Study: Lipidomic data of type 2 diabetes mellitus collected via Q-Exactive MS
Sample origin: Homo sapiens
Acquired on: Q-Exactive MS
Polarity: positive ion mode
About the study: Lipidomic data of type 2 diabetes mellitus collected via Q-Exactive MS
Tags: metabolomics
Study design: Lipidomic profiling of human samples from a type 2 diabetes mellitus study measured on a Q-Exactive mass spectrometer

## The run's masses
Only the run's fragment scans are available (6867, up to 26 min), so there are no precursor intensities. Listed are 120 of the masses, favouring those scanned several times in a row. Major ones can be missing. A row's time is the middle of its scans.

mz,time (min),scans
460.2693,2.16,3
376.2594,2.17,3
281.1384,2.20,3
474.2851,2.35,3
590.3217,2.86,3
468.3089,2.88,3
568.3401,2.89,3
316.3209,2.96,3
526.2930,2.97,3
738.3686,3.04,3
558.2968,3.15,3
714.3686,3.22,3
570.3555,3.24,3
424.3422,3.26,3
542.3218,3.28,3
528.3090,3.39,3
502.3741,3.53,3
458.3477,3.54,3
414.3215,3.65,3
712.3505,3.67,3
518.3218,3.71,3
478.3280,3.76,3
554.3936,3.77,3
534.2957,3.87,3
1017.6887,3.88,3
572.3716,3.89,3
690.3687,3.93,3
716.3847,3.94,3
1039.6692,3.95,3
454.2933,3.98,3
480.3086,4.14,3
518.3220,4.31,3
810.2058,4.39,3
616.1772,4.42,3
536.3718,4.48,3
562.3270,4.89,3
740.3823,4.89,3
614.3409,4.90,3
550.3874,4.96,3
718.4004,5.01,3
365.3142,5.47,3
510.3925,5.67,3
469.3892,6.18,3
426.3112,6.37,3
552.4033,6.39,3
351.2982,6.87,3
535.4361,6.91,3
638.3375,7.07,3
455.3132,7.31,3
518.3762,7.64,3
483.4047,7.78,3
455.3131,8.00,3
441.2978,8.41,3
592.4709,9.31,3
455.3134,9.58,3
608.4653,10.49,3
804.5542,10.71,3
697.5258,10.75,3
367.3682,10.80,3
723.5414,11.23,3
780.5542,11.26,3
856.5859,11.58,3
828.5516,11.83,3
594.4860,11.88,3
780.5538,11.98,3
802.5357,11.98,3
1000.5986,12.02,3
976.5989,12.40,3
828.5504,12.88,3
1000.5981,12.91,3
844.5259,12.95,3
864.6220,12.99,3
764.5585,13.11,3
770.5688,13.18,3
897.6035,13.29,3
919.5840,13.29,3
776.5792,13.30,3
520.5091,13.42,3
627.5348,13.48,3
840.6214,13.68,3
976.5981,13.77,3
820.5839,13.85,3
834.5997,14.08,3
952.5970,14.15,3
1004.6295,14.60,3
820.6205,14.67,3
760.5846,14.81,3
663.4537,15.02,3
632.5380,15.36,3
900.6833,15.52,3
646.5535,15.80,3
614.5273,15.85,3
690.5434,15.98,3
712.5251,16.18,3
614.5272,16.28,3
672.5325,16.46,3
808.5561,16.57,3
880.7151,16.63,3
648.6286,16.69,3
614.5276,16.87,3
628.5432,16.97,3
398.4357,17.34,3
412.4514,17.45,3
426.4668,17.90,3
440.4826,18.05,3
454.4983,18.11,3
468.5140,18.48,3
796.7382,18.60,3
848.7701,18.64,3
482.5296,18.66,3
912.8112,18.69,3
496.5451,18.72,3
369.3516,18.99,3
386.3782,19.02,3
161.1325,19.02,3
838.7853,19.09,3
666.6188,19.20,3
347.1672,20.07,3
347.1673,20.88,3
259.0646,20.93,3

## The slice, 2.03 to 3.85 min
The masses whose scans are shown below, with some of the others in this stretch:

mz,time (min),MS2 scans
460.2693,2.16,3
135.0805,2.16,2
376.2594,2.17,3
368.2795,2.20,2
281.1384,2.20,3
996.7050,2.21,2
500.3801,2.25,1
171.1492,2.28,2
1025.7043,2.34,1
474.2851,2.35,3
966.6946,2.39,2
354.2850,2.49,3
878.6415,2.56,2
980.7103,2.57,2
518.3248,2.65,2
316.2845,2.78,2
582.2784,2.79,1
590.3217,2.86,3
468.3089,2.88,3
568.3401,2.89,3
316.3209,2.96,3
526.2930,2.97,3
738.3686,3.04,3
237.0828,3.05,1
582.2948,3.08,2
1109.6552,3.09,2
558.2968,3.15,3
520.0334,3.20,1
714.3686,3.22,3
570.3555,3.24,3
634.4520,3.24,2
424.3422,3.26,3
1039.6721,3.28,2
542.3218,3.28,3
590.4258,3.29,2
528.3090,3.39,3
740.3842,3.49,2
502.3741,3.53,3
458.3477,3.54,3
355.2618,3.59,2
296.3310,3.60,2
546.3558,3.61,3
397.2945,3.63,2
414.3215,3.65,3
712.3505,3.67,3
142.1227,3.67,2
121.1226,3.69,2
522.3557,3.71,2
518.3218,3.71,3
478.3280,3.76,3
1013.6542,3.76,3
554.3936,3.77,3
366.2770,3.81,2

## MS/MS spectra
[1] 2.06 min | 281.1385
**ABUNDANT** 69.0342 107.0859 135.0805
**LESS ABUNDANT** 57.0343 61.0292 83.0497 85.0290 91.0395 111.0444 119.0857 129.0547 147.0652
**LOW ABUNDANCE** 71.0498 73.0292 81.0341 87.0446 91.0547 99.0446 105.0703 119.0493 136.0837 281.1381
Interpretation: Ion formula C15H21O5+; adduct and structure open. (p = 1.00).
Annotated peaks: 57.0343 = C3H5O+ | 61.0292 = C2H5O2+ | 69.0342 = C4H5O+ | 81.0341 = C5H5O+ | 83.0497 = C5H7O+ | 85.0290 = C4H5O2+ | 91.0395 = C3H7O3+ | 107.0859 = C8H11+ | 111.0444 = C6H7O2+ | 119.0857 = C9H11+ | 129.0547 = C6H9O3+ | 135.0805 = C9H11O+ | 147.0652 = C6H11O4+ | 281.1381 = C15H21O5+ (precursor)
Structure candidates for C15H22O6 [M+H-H2O]+, most likely first: 0.27 Cc1ccc(C2OC(CO)C(O)C(C(O)CO)O2)cc1C | 0.09 Cc1ccc(C2OCC(O)C(C(O)C(O)CO)O2)cc1C | 0.07 Cc1ccc(C2OCC(O)C(C(O)C(O)CO)O2)c(C)c1 | 0.57 not listed

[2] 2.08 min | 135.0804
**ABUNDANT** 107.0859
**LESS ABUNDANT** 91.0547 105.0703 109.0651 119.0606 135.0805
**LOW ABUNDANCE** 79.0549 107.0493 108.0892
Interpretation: Ion formula C9H11O+; adduct and structure open. (p = 1.00). Likely class: Benzene and substituted derivatives.
Annotated peaks: 91.0547 = C7H7+ (C2H4O lost) | 105.0703 = C8H9+ (CH2O lost) | 107.0859 = C8H11+ (CO lost) | 109.0651 = C7H9O+ (C2H2 lost) | 135.0805 = C9H11O+ (precursor)

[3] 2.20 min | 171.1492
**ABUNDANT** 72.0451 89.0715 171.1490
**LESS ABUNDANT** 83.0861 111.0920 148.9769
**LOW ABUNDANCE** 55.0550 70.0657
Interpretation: Likely formula C9H18N2O ([M+H]+, ion C9H19N2O+). (p = 0.92).
Annotated peaks: 55.0550 = C4H7+ | 70.0657 = C4H8N+ | 72.0451 = C3H6NO+ (C6H13N lost) | 83.0861 = C6H11+ (C3H8N2O lost) | 89.0715 = C3H9N2O+ (C6H10 lost) | 111.0920 = C6H11N2+ (C3H8O lost) | 171.1490 = C9H19N2O+ (precursor)
Structure candidates for C9H18N2O [M+H]+, most likely first: 0.28 3-Cyclohexyl-1,1-dimethylurea, CN(C)C(=O)NC1CCCCC1 | 0.72 not listed

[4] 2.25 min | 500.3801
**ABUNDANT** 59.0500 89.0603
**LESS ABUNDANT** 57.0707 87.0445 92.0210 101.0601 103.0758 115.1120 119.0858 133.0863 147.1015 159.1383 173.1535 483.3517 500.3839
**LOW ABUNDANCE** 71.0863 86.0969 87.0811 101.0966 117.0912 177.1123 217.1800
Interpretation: Tentatively CCCCOCCOCCOCCOCCOCCOCCOCCOCCOCCCC or a related isomer (C24H50O9, [M+NH4]+). (p = 0.51). Likely class: Organooxygen compounds.
Annotated peaks: 57.0707 = C4H9+ | 59.0500 = C3H7O+ | 87.0445 = C4H7O2+ | 89.0603 = C4H9O2+ | 101.0601 = C5H9O2+ | 103.0758 = C5H11O2+ | 115.1120 = C7H15O+ | 119.0858 = C9H11+ | 133.0863 = C6H13O3+ | 147.1015 = C7H15O3+ | 159.1383 = C9H19O2+ | 173.1535 = C10H21O2+ | 500.3839 = C24H54NO9+ (precursor)
Structure candidates for C24H50O9 [M+NH4]+, most likely first: 0.27 CCCCOCCOCCOCCOCCOCCOCCOCCOCCOCCCC | 0.03 CCCCOCCOCCOCC(C)OCC(C)OCC(C)OCC(C)OCCOCCO (in silico) | 0.70 not listed

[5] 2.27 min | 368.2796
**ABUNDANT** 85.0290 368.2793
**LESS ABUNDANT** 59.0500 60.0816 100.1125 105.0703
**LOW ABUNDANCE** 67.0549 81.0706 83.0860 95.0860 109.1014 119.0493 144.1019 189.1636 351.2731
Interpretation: Lipid: CAR 14:2 (C21H37NO4, [M+H]+).
Annotated peaks: 59.0500 = C3H7O+ | 60.0816 = C3H10N+ | 81.0706 = C6H9+ | 85.0290 = C4H5O2+ | 95.0860 = C7H11+ | 100.1125 = C6H14N+ | 105.0703 = C8H9+ | 368.2793 = C21H38NO4+ (precursor)

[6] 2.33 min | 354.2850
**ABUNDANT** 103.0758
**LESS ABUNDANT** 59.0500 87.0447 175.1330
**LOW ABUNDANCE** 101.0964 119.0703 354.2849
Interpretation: Likely formula C17H36O6 ([M+NH4]+, ion C17H40NO6+). (p = 0.95). Likely class: Organooxygen compounds.
Annotated peaks: 59.0500 = C3H7O+ | 87.0447 = C4H7O2+ | 103.0758 = C5H11O2+ | 175.1330 = C9H19O3+ | 354.2849 = C17H40NO6+ (precursor)
Structure candidates for C17H36O6 [M+NH4]+, most likely first: 0.42 CCCCOCCOCCOCOCCOCCOCCCC | 0.58 not listed

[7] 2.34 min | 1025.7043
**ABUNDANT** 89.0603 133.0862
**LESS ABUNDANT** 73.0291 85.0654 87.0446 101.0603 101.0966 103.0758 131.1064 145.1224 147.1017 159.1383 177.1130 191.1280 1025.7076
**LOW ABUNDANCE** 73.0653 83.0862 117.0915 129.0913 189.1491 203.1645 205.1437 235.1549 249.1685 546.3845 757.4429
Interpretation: Small ions: 159.1383 C9H19O2+, 147.1017 C7H15O3+, 145.1224 C8H17O2+, 133.0862 C6H13O3+, 103.0758 C5H11O2+, 101.0966 C6H13O+, 101.0603 C5H9O2+, 89.0603 C4H9O2+, 87.0446 C4H7O2+, 85.0654 C5H9O+, 73.0291 C3H5O2+. Often a marker: 133.0862 (polyethylene glycol unit), 89.0603 (polyethylene glycol unit); isomers are possible. No confident formula. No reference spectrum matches.

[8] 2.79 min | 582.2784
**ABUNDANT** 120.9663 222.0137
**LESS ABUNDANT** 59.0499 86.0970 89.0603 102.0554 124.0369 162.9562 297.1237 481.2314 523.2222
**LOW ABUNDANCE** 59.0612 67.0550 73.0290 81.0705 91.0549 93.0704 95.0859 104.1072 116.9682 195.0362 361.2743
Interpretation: Small ions: 102.0554 C4H8NO2+, 89.0603 C4H9O2+, 86.0970 C5H12N+. No confident formula. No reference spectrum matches.

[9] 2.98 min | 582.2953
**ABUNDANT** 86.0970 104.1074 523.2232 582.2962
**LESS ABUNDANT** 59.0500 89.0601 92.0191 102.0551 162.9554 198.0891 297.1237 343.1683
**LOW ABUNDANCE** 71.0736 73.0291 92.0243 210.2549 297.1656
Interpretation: Best ion formula, uncertain: C28H50KNO7P+. This scan alone may not settle the call. (p = 0.72).
Annotated peaks: 59.0500 = C3H7O+ | 73.0291 = C3H5O2+ | 86.0970 = C5H12N+ | 102.0551 = C4H8NO2+ | 104.1074 = C5H14NO+ | 162.9554 = C2H5KO4P+ | 297.1656 = C23H21+ | 523.2232 = C25H41KO7P+ (C3H9N lost) | 582.2962 = C28H50KNO7P+ (precursor)

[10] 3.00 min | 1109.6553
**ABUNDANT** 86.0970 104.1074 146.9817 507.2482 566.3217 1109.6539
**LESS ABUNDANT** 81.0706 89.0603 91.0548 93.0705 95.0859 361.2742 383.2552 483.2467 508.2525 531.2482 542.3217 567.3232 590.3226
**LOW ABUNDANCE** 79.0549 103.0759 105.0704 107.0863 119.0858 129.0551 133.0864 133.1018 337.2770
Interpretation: Best ion formula, uncertain: C56H100N2NaO14P2+. (p = 0.88). Likely class: Glycerophospholipids.
Annotated peaks: 81.0706 = C6H9+ | 86.0970 = C5H12N+ | 91.0548 = C7H7+ | 93.0705 = C7H9+ | 95.0859 = C7H11+ | 103.0759 = C5H11O2+ | 104.1074 = C5H14NO+ | 105.0704 = C8H9+ | 119.0858 = C9H11+ | 146.9817 = C2H5NaO4P+ | 361.2742 = C23H37O3+ | 383.2552 = C20H35N2O5+ | 1109.6539 = C56H100N2NaO14P2+ (precursor)

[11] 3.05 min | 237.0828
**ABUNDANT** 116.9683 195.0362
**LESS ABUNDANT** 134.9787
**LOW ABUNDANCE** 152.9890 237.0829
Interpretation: Reads as inorganic or metal-containing ion. (p = 0.93)

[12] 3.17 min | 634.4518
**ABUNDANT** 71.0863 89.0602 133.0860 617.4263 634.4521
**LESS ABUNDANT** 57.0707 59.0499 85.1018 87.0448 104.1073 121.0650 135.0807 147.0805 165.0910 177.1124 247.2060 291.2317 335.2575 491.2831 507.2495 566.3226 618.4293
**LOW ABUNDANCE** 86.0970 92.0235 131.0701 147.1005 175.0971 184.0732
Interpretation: Tentatively Nonoxynol-9, CCCCCCCCCc1ccc(OCCOCCOCCOCCOCCOCCOCCOCCOCCO)cc1 (C33H60O10, [M+NH4]+). (p = 0.52).
Annotated peaks: 57.0707 = C4H9+ | 59.0499 = C3H7O+ | 71.0863 = C5H11+ | 85.1018 = C6H13+ | 87.0448 = C4H7O2+ | 89.0602 = C4H9O2+ | 121.0650 = C8H9O+ | 133.0860 = C6H13O3+ | 135.0807 = C9H11O+ | 147.0805 = C10H11O+ | 165.0910 = C10H13O2+ | 177.1124 = C8H17O4+ | 247.2060 = C17H27O+ | 617.4263 = C33H61O10+ (NH3 lost) | 634.4521 = C33H64NO10+ (precursor)
Structure candidates for C33H60O10 [M+NH4]+, most likely first: 0.52 Nonoxynol-9, CCCCCCCCCc1ccc(OCCOCCOCCOCCOCCOCCOCCOCCOCCO)cc1 | 0.08 CCCCCCC(C)(C)c1ccc(OCCOCCOCCOCCOCCOCCOCCOCCOCCO)cc1 | 0.06 CCC(C)CC(C)(CC)c1ccc(OCCOCCOCCOCCOCCOCCOCCOCCOCCO)cc1 | 0.06 CCC(C)CCC(CC)c1ccc(OCCOCCOCCOCCOCCOCCOCCOCCOCCO)cc1 | 0.28 not listed

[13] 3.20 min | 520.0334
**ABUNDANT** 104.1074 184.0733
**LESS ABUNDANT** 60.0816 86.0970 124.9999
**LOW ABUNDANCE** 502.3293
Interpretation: Small ions: 104.1074 C5H14NO+, 86.0970 C5H12N+. Often a marker: 104.1074 (choline); isomers are possible. Ranked ion formulas (unconfirmed): C19H15NNaO15+ 0.35; C14H19NO18P+ 0.27. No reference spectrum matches.

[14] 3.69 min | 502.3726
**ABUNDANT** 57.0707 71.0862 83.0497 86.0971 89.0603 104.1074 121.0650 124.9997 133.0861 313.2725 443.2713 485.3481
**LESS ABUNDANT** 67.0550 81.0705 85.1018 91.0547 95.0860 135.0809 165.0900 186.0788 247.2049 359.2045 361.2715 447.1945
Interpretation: Best ion formula, uncertain: C27H52NO7+. This scan alone may not settle the call. (p = 0.85).
Annotated peaks: 57.0707 = C4H9+ | 67.0550 = C5H7+ | 71.0862 = C5H11+ | 81.0705 = C6H9+ | 83.0497 = C5H7O+ | 85.1018 = C6H13+ | 91.0547 = C7H7+ | 95.0860 = C7H11+ | 121.0650 = C8H9O+ | 135.0809 = C9H11O+ | 485.3481 = C27H49O7+ (NH3 lost)

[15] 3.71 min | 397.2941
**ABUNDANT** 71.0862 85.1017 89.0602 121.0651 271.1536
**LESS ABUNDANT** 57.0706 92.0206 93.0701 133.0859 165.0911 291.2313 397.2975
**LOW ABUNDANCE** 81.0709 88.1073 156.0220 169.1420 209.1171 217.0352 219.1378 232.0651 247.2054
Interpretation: Ion formula C23H41O5+; adduct and structure open. (p = 1.00).
Annotated peaks: 57.0706 = C4H9+ | 71.0862 = C5H11+ | 85.1017 = C6H13+ | 93.0701 = C7H9+ | 121.0651 = C8H9O+ | 165.0911 = C10H13O2+ | 209.1171 = C12H17O3+ | 397.2975 = C23H41O5+ (precursor)

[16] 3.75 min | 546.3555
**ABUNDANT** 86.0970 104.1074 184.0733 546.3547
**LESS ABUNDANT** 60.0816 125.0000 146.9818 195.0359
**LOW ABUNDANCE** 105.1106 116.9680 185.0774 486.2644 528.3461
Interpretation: Likely the lipid LPC 20:3 (C28H52NO7P, [M+H]+). (p = 0.71).
Annotated peaks: 60.0816 = C3H10N+ | 86.0970 = C5H12N+ | 104.1074 = C5H14NO+ | 125.0000 = C2H6O4P+ | 184.0733 = C5H15NO4P+ | 528.3461 = C28H51NO6P+ (H2O lost) | 546.3547 = C28H53NO7P+ (precursor)

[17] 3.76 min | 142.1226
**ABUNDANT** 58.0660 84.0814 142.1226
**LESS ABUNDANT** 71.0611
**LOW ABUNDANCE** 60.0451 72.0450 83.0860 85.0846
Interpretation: Likely formula C8H15NO ([M+H]+, ion C8H16NO+). (p = 0.72).
Annotated peaks: 58.0660 = C3H8N+ (C5H8O lost) | 72.0450 = C3H6NO+ (C5H10 lost) | 84.0814 = C5H10N+ (C3H6O lost) | 142.1226 = C8H16NO+ (precursor)

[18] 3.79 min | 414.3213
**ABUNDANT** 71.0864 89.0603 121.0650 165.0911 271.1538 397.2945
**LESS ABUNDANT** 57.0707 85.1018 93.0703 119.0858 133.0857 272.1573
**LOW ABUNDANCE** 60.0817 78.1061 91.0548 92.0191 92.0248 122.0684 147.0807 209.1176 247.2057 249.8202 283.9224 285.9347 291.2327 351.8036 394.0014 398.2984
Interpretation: Ion formula C23H44NO5+; adduct and structure open. (p = 1.00).
Annotated peaks: 57.0707 = C4H9+ | 71.0864 = C5H11+ | 85.1018 = C6H13+ | 93.0703 = C7H9+ | 119.0858 = C9H11+ | 121.0650 = C8H9O+ | 165.0911 = C10H13O2+ | 209.1176 = C12H17O3+

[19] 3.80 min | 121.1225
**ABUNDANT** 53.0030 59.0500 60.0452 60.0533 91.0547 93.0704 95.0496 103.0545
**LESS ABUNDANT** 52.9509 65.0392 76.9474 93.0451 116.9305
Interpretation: No confident formula. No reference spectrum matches.

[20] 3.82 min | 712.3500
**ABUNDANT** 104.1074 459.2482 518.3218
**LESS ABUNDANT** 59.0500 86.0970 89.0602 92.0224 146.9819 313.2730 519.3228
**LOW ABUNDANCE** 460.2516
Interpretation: Small ions: 104.1074 C5H14NO+, 89.0602 C4H9O2+, 86.0970 C5H12N+. Often a marker: 104.1074 (choline), 86.0970 (leucine or isoleucine immonium); isomers are possible. No confident formula. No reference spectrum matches.

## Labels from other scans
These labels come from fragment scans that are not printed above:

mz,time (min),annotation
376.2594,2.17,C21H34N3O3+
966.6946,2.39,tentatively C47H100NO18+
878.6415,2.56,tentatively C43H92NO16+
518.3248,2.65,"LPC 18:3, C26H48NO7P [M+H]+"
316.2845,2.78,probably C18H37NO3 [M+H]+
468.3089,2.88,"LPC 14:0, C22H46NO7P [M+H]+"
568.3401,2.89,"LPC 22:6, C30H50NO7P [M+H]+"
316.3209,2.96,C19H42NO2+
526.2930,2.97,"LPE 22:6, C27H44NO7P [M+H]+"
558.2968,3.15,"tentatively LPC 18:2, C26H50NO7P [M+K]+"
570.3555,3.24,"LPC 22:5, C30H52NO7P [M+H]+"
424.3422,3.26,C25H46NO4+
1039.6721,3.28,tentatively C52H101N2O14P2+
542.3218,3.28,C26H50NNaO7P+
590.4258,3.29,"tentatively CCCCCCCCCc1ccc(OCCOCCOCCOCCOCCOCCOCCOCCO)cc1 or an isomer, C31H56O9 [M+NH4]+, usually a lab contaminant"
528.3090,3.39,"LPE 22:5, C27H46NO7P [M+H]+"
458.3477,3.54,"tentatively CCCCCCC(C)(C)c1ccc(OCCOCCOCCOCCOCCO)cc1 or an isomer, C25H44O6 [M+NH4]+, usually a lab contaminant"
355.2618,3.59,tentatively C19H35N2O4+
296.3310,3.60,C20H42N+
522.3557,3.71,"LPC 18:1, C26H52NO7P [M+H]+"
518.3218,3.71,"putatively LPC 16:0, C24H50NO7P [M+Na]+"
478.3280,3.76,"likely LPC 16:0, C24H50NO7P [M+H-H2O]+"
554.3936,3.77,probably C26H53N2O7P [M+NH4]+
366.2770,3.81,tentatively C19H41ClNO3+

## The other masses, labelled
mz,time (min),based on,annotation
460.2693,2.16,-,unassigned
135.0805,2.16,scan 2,C9H11O+
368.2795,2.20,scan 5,"CAR 14:2, C21H37NO4 [M+H]+"
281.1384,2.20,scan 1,C15H21O5+
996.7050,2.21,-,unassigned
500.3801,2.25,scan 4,"tentatively CCCCOCCOCCOCCOCCOCCOCCOCCOCCOCCCC or an isomer, C24H50O9 [M+NH4]+, usually a lab contaminant"
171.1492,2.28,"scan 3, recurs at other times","probably C9H18N2O [M+H]+ (perhaps background, or a peak's tail)"
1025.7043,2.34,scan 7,unassigned
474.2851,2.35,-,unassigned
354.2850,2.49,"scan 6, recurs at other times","probably C17H36O6 [M+NH4]+ (perhaps background, or a peak's tail)"
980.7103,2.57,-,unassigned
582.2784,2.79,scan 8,unassigned
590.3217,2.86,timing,probably [M+Na]+ of the molecule that gives 568.3401 (LPC 22:6)
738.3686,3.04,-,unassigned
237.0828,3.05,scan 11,probably an inorganic or metal-containing ion
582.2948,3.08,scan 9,tentatively C28H50KNO7P+
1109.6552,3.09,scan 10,tentatively C56H100N2NaO14P2+
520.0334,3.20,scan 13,unassigned
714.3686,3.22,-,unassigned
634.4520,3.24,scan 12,"tentatively Nonoxynol-9, C33H60O10 [M+NH4]+, usually a lab contaminant"
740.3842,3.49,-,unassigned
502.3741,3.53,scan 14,tentatively C27H52NO7+
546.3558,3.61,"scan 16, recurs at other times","likely LPC 20:3, C28H52NO7P [M+H]+ (perhaps background, or a peak's tail)"
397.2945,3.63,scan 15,C23H41O5+
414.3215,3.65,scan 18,C23H44NO5+
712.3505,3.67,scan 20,unassigned
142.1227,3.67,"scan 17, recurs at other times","probably C8H15NO [M+H]+ (perhaps background, or a peak's tail)"
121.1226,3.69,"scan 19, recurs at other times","unassigned (perhaps background, or a peak's tail)"
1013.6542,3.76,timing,probably [2M+Na]+ of the molecule that gives 518.3218 (putatively LPC 16:0)

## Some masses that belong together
- At 2.89 min, 2 masses probably come from one molecule, LPC 22:6 (C30H50NO7P): 568.3401 [M+H]+ and 590.3217 [M+Na]+.
- At 3.71 min, 2 masses probably come from one molecule, putatively LPC 16:0 (C24H50NO7P): 518.3218 [M+Na]+ and 1013.6542 [2M+Na]+.